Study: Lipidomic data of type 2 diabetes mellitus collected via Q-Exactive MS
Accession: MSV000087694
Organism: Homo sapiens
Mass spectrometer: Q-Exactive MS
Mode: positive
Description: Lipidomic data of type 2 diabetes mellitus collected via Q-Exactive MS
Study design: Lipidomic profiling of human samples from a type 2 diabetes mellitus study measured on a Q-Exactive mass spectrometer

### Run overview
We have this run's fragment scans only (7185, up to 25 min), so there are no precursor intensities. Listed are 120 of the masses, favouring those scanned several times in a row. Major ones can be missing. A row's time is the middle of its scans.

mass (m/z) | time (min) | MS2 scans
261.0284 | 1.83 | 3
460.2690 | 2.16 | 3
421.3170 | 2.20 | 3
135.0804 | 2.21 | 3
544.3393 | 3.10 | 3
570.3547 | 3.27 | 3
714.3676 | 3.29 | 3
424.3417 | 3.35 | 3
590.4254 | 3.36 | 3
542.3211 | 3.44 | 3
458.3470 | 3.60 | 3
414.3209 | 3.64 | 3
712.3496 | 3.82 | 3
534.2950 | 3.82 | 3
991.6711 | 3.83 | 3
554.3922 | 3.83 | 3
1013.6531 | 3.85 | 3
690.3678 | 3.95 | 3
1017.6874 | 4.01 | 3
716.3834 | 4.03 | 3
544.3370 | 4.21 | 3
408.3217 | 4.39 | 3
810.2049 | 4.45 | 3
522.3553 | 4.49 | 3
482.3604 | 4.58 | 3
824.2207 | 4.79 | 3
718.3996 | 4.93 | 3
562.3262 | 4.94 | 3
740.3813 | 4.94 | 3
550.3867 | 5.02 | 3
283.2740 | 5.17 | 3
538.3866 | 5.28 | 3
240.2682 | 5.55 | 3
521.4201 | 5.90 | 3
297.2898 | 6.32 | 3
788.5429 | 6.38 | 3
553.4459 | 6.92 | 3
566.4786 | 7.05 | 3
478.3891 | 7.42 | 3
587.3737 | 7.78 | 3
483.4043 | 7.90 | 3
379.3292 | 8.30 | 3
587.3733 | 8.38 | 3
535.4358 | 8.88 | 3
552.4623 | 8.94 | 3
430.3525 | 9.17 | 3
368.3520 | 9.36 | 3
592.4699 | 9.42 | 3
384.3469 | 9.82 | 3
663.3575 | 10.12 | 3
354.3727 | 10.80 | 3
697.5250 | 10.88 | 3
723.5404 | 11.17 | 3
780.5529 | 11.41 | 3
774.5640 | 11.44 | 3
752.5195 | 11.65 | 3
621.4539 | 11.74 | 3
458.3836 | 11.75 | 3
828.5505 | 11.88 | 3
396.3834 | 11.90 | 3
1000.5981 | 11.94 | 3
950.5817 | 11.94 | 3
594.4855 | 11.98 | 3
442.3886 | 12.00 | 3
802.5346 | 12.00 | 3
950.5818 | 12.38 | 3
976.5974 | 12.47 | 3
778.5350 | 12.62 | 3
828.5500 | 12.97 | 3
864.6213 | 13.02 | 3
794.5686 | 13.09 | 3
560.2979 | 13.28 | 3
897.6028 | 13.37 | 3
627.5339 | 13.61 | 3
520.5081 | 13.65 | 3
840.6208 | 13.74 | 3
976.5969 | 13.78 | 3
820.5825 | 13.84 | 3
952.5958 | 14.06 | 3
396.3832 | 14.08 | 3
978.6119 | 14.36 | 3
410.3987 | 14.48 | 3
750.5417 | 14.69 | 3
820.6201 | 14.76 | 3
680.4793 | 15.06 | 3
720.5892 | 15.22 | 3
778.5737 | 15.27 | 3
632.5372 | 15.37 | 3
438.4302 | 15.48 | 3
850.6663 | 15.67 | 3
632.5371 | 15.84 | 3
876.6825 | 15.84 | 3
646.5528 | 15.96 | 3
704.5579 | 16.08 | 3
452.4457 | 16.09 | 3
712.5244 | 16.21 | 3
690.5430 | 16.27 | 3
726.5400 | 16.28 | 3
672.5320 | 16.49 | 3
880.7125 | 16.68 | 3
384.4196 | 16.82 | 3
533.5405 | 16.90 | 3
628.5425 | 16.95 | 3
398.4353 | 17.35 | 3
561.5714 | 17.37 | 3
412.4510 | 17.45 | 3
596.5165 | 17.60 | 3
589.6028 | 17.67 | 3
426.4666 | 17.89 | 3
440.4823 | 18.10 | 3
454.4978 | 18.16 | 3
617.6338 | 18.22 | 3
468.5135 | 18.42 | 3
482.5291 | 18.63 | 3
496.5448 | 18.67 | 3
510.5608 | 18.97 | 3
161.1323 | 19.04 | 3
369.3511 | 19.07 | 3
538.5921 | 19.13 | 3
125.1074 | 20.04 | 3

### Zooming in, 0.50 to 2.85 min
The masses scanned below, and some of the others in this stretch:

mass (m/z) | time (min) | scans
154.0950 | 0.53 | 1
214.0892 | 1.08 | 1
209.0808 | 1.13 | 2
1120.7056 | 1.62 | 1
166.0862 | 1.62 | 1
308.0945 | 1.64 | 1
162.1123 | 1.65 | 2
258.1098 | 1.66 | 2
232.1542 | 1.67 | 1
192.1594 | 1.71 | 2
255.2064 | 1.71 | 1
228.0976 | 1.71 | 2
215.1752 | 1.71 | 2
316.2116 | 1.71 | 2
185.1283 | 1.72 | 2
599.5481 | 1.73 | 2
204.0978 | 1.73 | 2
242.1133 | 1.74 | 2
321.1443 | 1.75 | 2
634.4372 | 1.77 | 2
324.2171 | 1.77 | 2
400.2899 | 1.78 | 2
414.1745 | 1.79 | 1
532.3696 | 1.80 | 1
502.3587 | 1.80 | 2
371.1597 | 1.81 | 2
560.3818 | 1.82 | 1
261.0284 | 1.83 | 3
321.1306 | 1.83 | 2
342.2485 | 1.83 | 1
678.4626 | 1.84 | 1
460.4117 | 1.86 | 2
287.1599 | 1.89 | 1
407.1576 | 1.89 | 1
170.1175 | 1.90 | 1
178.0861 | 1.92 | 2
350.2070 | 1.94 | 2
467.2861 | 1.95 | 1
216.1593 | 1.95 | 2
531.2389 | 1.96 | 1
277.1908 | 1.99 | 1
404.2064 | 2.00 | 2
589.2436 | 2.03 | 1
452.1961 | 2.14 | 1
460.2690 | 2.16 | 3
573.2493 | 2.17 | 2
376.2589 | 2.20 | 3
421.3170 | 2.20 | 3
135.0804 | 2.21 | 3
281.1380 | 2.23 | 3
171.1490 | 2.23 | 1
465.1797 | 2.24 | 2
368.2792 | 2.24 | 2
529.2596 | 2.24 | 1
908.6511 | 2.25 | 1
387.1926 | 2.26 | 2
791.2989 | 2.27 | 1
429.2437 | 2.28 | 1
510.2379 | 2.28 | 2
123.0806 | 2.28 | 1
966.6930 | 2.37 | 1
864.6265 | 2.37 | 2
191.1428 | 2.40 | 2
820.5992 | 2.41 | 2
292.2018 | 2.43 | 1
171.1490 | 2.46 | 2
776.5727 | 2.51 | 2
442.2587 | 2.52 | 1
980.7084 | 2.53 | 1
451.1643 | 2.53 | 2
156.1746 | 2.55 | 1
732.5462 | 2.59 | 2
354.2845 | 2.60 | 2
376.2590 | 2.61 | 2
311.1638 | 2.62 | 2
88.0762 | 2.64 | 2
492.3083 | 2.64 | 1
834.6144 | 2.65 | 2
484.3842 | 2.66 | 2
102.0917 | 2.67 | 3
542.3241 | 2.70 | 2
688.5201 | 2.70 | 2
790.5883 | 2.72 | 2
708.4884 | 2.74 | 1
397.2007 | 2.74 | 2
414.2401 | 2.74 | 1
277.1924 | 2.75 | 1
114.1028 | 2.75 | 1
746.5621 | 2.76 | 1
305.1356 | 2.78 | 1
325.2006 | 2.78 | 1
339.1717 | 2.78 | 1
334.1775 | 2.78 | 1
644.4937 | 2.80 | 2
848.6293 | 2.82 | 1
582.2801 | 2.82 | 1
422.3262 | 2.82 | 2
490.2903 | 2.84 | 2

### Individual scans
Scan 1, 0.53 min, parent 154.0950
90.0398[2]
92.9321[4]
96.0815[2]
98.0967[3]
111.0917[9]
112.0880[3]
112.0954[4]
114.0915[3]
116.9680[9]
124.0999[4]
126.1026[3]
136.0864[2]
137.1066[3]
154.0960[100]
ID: Not annotated.

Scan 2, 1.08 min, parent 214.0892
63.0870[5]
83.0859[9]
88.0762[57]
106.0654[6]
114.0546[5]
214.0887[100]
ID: Likely formula C10H15NO2S ([M+H]+, ion C10H16NO2S+). (p = 0.72).
Peaks:
83.0859 = C6H11+
88.0762 = C4H10NO+
106.0654 = C7H8N+
114.0546 = C5H8NO2+
214.0887 = C10H16NO2S+ (precursor)
Candidates for C10H15NO2S [M+H]+, with the chance of each:
3-[2-hydroxyethyl(methyl)amino]-1-thiophen-2-ylpropan-1-one, CN(CCO)CCC(=O)c1cccs1 (0.12)
3-[2-hydroxyethyl(methyl)amino]-1-thiophen-3-ylpropan-1-one, CN(CCO)CCC(=O)c1ccsc1 (0.05)
something else (0.83)

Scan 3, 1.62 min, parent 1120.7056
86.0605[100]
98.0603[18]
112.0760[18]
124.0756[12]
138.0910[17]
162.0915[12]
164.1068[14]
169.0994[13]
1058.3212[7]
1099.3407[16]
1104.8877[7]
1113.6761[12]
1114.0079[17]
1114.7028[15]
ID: By mass alone: 124.0756 C7H10NO+, 112.0760 C6H10NO+, 98.0603 C5H8NO+, 86.0605 C4H8NO+.

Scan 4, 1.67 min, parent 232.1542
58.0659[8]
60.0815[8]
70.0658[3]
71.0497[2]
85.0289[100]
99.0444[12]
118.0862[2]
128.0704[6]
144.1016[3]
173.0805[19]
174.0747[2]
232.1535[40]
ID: Lipid CAR 4:0 (C11H22NO4, [M]+), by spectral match. Compound class: acylcarnitine.
Peaks:
60.0815 = C3H10N+
71.0497 = C4H7O+
85.0289 = C4H5O2+
144.1016 = C7H14NO2+
173.0805 = C8H13O4+
232.1535 = C11H22NO4+ (precursor)

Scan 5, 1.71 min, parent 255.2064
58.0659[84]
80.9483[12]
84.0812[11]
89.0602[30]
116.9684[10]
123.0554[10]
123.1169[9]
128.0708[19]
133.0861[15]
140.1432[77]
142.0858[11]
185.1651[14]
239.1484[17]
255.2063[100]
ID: Tentative composition C14H27N2O2+. (p = 0.55).
Peaks:
58.0659 = C3H8N+
84.0812 = C5H10N+
123.0554 = C6H7N2O+
123.1169 = C9H15+
128.0708 = C6H10NO2+
140.1432 = C9H18N+
142.0858 = C7H12NO2+
185.1651 = C10H21N2O+
255.2063 = C14H27N2O2+ (precursor)

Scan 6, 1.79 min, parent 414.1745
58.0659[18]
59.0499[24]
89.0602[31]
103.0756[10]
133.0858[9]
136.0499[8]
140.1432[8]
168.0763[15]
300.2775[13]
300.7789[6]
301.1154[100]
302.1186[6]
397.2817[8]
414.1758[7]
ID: By mass alone: 140.1432 C9H18N+, 133.0858 C6H13O3+, 103.0756 C5H11O2+, 89.0602 C4H9O2+.

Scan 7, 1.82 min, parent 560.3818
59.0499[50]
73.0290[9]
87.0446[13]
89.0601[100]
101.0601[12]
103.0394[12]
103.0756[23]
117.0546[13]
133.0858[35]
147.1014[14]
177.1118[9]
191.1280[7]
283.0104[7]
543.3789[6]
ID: By mass alone: 133.0858 C6H13O3+, 117.0546 C5H9O3+, 103.0756 C5H11O2+, 103.0394 C4H7O3+, 101.0601 C5H9O2+, 89.0601 C4H9O2+, 87.0446 C4H7O2+, 73.0290 C3H5O2+.

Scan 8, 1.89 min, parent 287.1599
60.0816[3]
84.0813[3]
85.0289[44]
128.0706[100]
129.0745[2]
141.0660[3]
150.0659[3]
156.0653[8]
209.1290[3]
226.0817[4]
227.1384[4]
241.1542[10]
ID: Likely formula C13H22N2O5 ([M+H]+, ion C13H23N2O5+). (p = 0.84). Likely class: Carboxylic acids and derivatives.
Peaks:
85.0289 = C4H5O2+
128.0706 = C6H10NO2+
156.0653 = C7H10NO3+
241.1542 = C12H21N2O3+

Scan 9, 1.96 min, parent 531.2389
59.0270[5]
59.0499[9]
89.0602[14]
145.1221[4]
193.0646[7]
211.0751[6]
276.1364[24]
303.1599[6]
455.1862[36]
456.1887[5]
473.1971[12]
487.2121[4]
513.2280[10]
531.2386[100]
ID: Tentative composition C33H31N4O3+.

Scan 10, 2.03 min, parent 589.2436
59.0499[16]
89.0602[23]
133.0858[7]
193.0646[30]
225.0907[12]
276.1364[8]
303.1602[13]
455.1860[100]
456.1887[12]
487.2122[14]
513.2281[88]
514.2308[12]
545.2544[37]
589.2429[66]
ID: Precursor loses CO2 to 545.2544. By mass alone: 133.0858 C6H13O3+, 89.0602 C4H9O2+.

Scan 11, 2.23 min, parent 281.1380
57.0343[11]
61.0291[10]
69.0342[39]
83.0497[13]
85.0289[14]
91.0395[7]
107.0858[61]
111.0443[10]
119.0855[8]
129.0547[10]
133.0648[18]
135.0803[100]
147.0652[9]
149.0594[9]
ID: Ion formula C15H21O5+; adduct and structure open. (p = 0.99).
Peaks:
57.0343 = C3H5O+
61.0291 = C2H5O2+
69.0342 = C4H5O+
83.0497 = C5H7O+
85.0289 = C4H5O2+
91.0395 = C3H7O3+
107.0858 = C8H11+
111.0443 = C6H7O2+
119.0855 = C9H11+
129.0547 = C6H9O3+
133.0648 = C9H9O+
135.0803 = C9H11O+
147.0652 = C6H11O4+
149.0594 = C9H9O2+

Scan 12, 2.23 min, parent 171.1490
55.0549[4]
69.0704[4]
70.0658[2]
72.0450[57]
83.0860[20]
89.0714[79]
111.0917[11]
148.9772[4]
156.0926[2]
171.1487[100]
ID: Likely formula C9H18N2O ([M+H]+, ion C9H19N2O+). (p = 0.92).
Peaks:
55.0549 = C4H7+
69.0704 = C5H9+
72.0450 = C3H6NO+
83.0860 = C6H11+
89.0714 = C3H9N2O+
111.0917 = C6H11N2+
171.1487 = C9H19N2O+ (precursor)
Candidates for C9H18N2O [M+H]+, with the chance of each:
3-Cyclohexyl-1,1-dimethylurea, CN(C)C(=O)NC1CCCCC1 (0.28)
something else (0.72)

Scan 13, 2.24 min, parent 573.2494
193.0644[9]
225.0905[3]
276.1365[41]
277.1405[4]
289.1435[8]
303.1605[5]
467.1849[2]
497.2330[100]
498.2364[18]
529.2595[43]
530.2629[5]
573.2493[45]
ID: Level 4: C28H29FN10O3 | [M+H]+.
Peaks:
276.1365 = C12H15FN7+
289.1435 = C10H18FN6O3+
303.1605 = C19H19N4+
497.2330 = C26H26FN10+
529.2595 = C27H30FN10O+
573.2493 = C28H30FN10O3+ (precursor)

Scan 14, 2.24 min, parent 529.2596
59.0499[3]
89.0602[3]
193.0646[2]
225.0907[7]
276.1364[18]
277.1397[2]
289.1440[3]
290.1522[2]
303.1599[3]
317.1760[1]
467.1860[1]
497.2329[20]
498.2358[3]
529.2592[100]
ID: Likely formula C34H32N4O2 ([M+H]+, ion C34H33N4O2+).

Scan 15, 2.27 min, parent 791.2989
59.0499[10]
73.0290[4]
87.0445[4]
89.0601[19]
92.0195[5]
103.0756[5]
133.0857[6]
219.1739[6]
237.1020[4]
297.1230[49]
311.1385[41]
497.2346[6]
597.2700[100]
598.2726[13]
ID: By mass alone: 103.0756 C5H11O2+, 89.0601 C4H9O2+.

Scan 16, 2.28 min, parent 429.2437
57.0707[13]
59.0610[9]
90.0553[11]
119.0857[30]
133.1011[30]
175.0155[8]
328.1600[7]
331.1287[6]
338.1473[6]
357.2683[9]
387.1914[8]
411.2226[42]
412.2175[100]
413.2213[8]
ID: Precursor loses NH3 to 412.2175. By mass alone: 133.1011 C10H13+, 119.0857 C9H11+, 90.0553 C3H8NO2+, 59.0610 C2H7N2+.

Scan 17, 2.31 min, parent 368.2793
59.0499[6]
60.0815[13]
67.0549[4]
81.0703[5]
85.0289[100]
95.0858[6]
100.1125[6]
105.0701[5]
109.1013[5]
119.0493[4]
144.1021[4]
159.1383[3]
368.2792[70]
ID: Ion formula C21H38NO4+; adduct and structure open. (p = 1.00).
Peaks:
59.0499 = C3H7O+
60.0815 = C3H10N+
81.0703 = C6H9+
85.0289 = C4H5O2+
95.0858 = C7H11+
100.1125 = C6H14N+
105.0701 = C8H9+
109.1013 = C8H13+
368.2792 = C21H38NO4+ (precursor)

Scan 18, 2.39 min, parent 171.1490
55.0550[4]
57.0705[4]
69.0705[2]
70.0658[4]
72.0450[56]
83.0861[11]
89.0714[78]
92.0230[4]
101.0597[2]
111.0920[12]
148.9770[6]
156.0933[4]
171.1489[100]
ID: Likely formula C9H18N2O ([M+H]+, ion C9H19N2O+). (p = 0.91).
Peaks:
55.0550 = C4H7+
57.0705 = C4H9+
70.0658 = C4H8N+
72.0450 = C3H6NO+
83.0861 = C6H11+
89.0714 = C3H9N2O+
111.0920 = C6H11N2+
171.1489 = C9H19N2O+ (precursor)
Candidates for C9H18N2O [M+H]+, with the chance of each:
3-Cyclohexyl-1,1-dimethylurea, CN(C)C(=O)NC1CCCCC1 (0.28)
something else (0.72)

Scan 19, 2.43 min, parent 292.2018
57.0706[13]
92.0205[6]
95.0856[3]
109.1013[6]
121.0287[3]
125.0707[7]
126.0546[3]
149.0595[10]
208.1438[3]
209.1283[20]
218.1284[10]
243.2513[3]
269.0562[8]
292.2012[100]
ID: Tentative composition C16H26N3O2+. Possibly formed in the source. (p = 0.58).
Peaks:
57.0706 = C4H9+
95.0856 = C7H11+
109.1013 = C8H13+
121.0287 = C7H5O2+
125.0707 = C6H9N2O+
126.0546 = C6H8NO2+
149.0595 = C9H9O2+
209.1283 = C11H17N2O2+
218.1284 = C12H16N3O+
292.2012 = C16H26N3O2+ (precursor)

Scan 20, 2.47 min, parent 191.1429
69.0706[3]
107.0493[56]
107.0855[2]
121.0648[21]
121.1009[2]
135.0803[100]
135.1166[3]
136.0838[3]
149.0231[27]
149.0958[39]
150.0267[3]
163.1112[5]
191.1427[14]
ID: Ion formula C13H19O+; adduct and structure open. (p = 1.00).
Peaks:
107.0493 = C7H7O+
121.0648 = C8H9O+
135.0803 = C9H11O+
149.0958 = C10H13O+
163.1112 = C11H15O+
191.1427 = C13H19O+ (precursor)

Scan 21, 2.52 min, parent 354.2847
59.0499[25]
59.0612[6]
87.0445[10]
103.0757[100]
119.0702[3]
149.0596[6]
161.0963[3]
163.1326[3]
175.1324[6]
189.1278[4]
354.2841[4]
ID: Likely formula C17H36O6 ([M+NH4]+, ion C17H40NO6+). (p = 0.94). Likely class: Organooxygen compounds.
Peaks:
59.0499 = C3H7O+
87.0445 = C4H7O2+
103.0757 = C5H11O2+
175.1324 = C9H19O3+
354.2841 = C17H40NO6+ (precursor)
Candidates for C17H36O6 [M+NH4]+, with the chance of each:
CCCCOCCOCCOCOCCOCCOCCCC (0.42)
something else (0.58)

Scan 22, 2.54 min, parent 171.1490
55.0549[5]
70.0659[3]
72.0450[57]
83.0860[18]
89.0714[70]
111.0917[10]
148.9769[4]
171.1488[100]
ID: Likely formula C9H18N2O ([M+H]+, ion C9H19N2O+). (p = 0.92).
Peaks:
55.0549 = C4H7+
70.0659 = C4H8N+
72.0450 = C3H6NO+
83.0860 = C6H11+
89.0714 = C3H9N2O+
111.0917 = C6H11N2+
171.1488 = C9H19N2O+ (precursor)
Candidates for C9H18N2O [M+H]+, with the chance of each:
3-Cyclohexyl-1,1-dimethylurea, CN(C)C(=O)NC1CCCCC1 (0.28)
something else (0.72)

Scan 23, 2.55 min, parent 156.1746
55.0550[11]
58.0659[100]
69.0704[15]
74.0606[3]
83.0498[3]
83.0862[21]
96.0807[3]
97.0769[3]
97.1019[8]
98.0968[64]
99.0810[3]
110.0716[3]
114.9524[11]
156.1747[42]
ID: Tentative composition C10H22N+. This spectrum alone may not be enough to confirm it. (p = 0.83).
Peaks:
55.0550 = C4H7+
58.0659 = C3H8N+
69.0704 = C5H9+
83.0862 = C6H11+
97.1019 = C7H13+
98.0968 = C6H12N+
156.1747 = C10H22N+ (precursor)

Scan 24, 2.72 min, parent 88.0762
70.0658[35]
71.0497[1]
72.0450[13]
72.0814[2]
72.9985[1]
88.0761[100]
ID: Likely formula C4H9NO ([M+H]+, ion C4H10NO+). (p = 0.83).
Peaks:
70.0658 = C4H8N+
72.0450 = C3H6NO+
88.0761 = C4H10NO+ (precursor)

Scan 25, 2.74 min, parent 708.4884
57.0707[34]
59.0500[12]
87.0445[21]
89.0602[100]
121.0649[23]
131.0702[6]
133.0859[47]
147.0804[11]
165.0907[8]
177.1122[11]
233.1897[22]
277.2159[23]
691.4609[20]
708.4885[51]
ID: [M+NH4]+ of C36H66O12; best candidate, uncertain: Octoxynol-11, CC(C)(C)CC(C)(C)c1ccc(OCCOCCOCCOCCOCCOCCOCCOCCOCCOCCOCCO)cc1. (p = 0.64). Likely class: Benzene and substituted derivatives.
Peaks:
57.0707 = C4H9+
59.0500 = C3H7O+
87.0445 = C4H7O2+
89.0602 = C4H9O2+
121.0649 = C8H9O+
131.0702 = C6H11O3+
133.0859 = C6H13O3+
147.0804 = C10H11O+
165.0907 = C10H13O2+
177.1122 = C8H17O4+
233.1897 = C16H25O+
277.2159 = C18H29O2+
708.4885 = C36H70NO12+ (precursor)
Candidates for C36H66O12 [M+NH4]+, with the chance of each:
Octoxynol-11, CC(C)(C)CC(C)(C)c1ccc(OCCOCCOCCOCCOCCOCCOCCOCCOCCOCCOCCO)cc1 (0.64)
CCCCCCCCc1ccc(OCCOCCOCCOCCOCCOCCOCCOCCOCCOCCOCCO)cc1 (0.03)
something else (0.33)

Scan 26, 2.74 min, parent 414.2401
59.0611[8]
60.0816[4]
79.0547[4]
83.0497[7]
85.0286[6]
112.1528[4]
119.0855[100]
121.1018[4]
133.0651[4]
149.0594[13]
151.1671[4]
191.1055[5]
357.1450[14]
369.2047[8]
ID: By mass alone: 119.0855 C9H11+, 85.0286 C4H5O2+, 83.0497 C5H7O+.

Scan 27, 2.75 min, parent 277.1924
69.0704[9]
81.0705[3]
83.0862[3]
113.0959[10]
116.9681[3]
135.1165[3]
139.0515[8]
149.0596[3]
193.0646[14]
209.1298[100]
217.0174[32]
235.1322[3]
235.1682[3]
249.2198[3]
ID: Precursor loses C5H8 to 209.1298. By mass alone: 113.0959 C7H13O+, 69.0704 C5H9+.

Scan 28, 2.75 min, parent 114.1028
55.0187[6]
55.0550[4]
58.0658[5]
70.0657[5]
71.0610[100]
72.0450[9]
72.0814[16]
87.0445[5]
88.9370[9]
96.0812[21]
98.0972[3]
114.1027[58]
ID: Likely formula C5H11N3 ([M+H]+, ion C5H12N3+). (p = 0.72).
Peaks:
58.0658 = C3H8N+
70.0657 = C4H8N+
71.0610 = C3H7N2+
72.0814 = C4H10N+
114.1027 = C5H12N3+ (precursor)

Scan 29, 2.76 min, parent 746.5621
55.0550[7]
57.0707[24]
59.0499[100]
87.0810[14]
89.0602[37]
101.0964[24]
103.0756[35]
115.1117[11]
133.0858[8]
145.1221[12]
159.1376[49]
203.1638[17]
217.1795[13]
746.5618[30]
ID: Likely formula C37H76O13 ([M+NH4]+, ion C37H80NO13+). (p = 0.76). Likely class: Organooxygen compounds.
Peaks:
55.0550 = C4H7+
57.0707 = C4H9+
59.0499 = C3H7O+
87.0810 = C5H11O+
89.0602 = C4H9O2+
101.0964 = C6H13O+
103.0756 = C5H11O2+
115.1117 = C7H15O+
133.0858 = C6H13O3+
145.1221 = C8H17O2+
159.1376 = C9H19O2+
203.1638 = C11H23O3+
217.1795 = C12H25O3+
746.5618 = C37H80NO13+ (precursor)

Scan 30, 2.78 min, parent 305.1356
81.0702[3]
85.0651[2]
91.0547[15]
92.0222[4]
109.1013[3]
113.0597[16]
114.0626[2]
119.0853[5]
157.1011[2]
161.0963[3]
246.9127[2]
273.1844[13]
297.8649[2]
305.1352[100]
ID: Likely formula C15H22O5 ([M+Na]+, ion C15H22NaO5+). (p = 0.82).
Peaks:
81.0702 = C6H9+
85.0651 = C5H9O+
91.0547 = C7H7+
109.1013 = C8H13+
113.0597 = C6H9O2+
119.0853 = C9H11+
157.1011 = C12H13+
161.0963 = C11H13O+
305.1352 = C15H22NaO5+ (precursor)
Candidates for C15H22O5 [M+Na]+, with the chance of each:
Octyl gallate, CCCCCCCCOC(=O)c1cc(O)c(O)c(O)c1 (0.11)
something else (0.89)

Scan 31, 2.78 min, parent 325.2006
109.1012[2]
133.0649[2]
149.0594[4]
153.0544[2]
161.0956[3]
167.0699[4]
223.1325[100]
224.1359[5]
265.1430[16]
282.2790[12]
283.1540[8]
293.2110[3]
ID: Tentative composition C18H29O5+. This spectrum alone may not be enough to confirm it. (p = 0.54).
Peaks:
149.0594 = C9H9O2+
223.1325 = C13H19O3+
283.1540 = C15H23O5+

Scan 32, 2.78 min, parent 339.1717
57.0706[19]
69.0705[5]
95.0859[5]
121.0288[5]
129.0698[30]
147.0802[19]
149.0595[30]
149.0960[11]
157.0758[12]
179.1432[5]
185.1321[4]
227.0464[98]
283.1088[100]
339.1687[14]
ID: By mass alone: 149.0960 C10H13O+, 129.0698 C10H9+, 95.0859 C7H11+, 69.0705 C5H9+.

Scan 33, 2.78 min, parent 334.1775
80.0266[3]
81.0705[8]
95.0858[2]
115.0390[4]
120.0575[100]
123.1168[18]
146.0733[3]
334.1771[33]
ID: Likely formula C16H28ClNO4 ([M+H]+, ion C16H29ClNO4+). (p = 0.77).
Peaks:
81.0705 = C6H9+
120.0575 = C5H11ClN+
123.1168 = C9H15+
334.1771 = C16H29ClNO4+ (precursor)
Candidates for C16H28ClNO4 [M+H]+, with the chance of each:
CC1(C)CC(OC(=O)CCCC(=O)O)CC(C)(C)N1CCCl (in silico) (0.14)
something else (0.86)

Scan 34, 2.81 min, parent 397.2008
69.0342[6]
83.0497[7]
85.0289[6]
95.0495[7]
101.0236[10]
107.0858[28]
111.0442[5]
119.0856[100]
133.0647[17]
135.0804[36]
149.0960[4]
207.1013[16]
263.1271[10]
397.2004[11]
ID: Tentative composition C24H29O5+. (p = 0.74).
Peaks:
69.0342 = C4H5O+
83.0497 = C5H7O+
85.0289 = C4H5O2+
95.0495 = C6H7O+
101.0236 = C4H5O3+
107.0858 = C8H11+
111.0442 = C6H7O2+
119.0856 = C9H11+
133.0647 = C9H9O+
135.0804 = C9H11O+
207.1013 = C12H15O3+
397.2004 = C24H29O5+ (precursor)

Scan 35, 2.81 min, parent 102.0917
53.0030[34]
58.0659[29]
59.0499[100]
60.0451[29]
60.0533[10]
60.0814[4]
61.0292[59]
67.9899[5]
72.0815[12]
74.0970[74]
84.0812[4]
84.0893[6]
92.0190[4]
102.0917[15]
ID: Tentative composition C5H12NO+. (p = 0.90).
Peaks:
58.0659 = C3H8N+
59.0499 = C3H7O+
60.0451 = C2H6NO+
72.0815 = C4H10N+
74.0970 = C4H12N+
84.0812 = C5H10N+
102.0917 = C5H12NO+ (precursor)

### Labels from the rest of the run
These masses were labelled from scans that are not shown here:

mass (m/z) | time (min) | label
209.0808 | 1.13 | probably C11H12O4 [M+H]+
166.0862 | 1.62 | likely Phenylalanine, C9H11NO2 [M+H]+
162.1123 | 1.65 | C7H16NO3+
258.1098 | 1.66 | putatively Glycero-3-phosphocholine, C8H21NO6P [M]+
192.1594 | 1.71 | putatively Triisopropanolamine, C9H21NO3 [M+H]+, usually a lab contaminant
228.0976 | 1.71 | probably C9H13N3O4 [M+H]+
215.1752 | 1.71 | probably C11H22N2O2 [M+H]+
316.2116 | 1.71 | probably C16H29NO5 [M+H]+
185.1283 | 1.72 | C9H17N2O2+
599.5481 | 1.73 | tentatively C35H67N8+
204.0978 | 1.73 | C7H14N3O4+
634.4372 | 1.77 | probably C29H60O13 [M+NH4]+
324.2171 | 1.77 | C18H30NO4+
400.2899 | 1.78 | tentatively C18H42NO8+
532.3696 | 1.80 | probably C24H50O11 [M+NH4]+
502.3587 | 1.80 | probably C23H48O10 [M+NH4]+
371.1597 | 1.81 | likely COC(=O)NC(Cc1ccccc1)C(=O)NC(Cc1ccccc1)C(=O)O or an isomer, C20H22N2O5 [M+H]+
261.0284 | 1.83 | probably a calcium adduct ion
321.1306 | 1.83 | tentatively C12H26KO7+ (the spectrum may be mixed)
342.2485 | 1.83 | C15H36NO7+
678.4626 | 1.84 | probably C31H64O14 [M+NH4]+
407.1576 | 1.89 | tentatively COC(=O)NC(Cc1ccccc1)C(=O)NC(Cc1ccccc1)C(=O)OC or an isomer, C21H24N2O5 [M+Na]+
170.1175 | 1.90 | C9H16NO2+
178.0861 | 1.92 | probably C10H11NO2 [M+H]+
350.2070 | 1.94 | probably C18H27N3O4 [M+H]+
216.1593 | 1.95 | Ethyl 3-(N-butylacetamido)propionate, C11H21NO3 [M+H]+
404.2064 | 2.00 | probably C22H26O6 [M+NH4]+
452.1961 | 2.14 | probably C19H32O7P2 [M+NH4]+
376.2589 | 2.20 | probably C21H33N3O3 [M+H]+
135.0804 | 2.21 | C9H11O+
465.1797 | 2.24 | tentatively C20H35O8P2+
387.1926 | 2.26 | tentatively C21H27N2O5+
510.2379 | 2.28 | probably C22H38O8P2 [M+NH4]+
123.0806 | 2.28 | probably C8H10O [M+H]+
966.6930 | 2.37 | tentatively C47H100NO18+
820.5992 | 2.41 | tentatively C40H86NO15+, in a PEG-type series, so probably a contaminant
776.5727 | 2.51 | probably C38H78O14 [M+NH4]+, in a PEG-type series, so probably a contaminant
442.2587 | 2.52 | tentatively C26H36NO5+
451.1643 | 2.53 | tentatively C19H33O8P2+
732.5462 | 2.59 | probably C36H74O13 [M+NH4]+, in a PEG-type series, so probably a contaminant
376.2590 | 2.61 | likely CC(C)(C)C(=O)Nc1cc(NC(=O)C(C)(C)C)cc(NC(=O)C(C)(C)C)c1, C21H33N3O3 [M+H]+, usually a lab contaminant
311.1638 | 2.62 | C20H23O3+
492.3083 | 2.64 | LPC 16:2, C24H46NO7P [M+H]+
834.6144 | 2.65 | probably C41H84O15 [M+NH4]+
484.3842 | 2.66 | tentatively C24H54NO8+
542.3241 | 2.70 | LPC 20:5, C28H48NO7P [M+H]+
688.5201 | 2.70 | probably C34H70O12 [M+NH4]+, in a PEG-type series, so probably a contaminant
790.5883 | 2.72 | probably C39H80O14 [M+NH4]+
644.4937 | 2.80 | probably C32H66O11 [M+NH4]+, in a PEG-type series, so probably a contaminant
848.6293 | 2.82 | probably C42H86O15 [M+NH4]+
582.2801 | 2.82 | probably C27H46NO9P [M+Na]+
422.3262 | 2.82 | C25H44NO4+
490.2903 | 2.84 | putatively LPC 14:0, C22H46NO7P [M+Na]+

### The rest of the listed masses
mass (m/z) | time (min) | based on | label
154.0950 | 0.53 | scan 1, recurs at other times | unlabelled (perhaps background, or a peak's tail)
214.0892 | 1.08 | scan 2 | probably C10H15NO2S [M+H]+
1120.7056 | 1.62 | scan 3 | unlabelled
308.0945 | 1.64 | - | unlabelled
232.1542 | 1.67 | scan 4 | putatively CAR 4:0, C11H22NO4 [M]+
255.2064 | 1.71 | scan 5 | tentatively C14H27N2O2+
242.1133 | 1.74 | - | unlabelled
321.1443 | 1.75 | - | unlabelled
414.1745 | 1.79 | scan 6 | unlabelled
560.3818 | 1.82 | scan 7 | unlabelled
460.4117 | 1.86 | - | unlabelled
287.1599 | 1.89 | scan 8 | probably C13H22N2O5 [M+H]+
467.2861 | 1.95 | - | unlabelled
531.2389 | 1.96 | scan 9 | tentatively C33H31N4O3+
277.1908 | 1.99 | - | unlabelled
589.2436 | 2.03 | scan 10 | unlabelled
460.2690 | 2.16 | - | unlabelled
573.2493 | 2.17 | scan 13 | probably C28H29FN10O3 [M+H]+
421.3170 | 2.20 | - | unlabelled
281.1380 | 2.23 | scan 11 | C15H21O5+
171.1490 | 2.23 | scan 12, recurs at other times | probably C9H18N2O [M+H]+ (perhaps background, or a peak's tail)
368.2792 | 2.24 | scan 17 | C21H38NO4+
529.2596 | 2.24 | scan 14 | probably C34H32N4O2 [M+H]+
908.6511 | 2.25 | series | likely an ethoxylated polymer, one of a series with steps of C2H4O
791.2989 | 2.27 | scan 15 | unlabelled
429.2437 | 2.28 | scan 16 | unlabelled
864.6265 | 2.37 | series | likely an ethoxylated polymer, one of a series with steps of C2H4O
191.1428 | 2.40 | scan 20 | C13H19O+
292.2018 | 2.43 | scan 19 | tentatively C16H26N3O2+
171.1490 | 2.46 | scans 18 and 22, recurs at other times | probably C9H18N2O [M+H]+ (perhaps background, or a peak's tail)
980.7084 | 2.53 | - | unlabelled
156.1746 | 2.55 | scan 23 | tentatively C10H22N+
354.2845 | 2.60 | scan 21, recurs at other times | probably C17H36O6 [M+NH4]+ (perhaps background, or a peak's tail)
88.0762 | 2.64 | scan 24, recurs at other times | probably C4H9NO [M+H]+ (perhaps background, or a peak's tail)
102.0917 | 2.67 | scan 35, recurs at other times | tentatively C5H12NO+ (perhaps background, or a peak's tail)
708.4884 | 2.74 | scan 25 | tentatively Octoxynol-11, C36H66O12 [M+NH4]+, usually a lab contaminant
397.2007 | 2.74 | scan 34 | tentatively C24H29O5+
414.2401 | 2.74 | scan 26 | unlabelled
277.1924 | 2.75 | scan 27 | unlabelled
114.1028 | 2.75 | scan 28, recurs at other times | probably C5H11N3 [M+H]+ (perhaps background, or a peak's tail)
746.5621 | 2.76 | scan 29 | probably C37H76O13 [M+NH4]+
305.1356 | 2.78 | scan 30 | probably C15H22O5 [M+Na]+
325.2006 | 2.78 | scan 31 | tentatively C18H29O5+
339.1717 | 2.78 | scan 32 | unlabelled
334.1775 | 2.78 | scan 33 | probably C16H28ClNO4 [M+H]+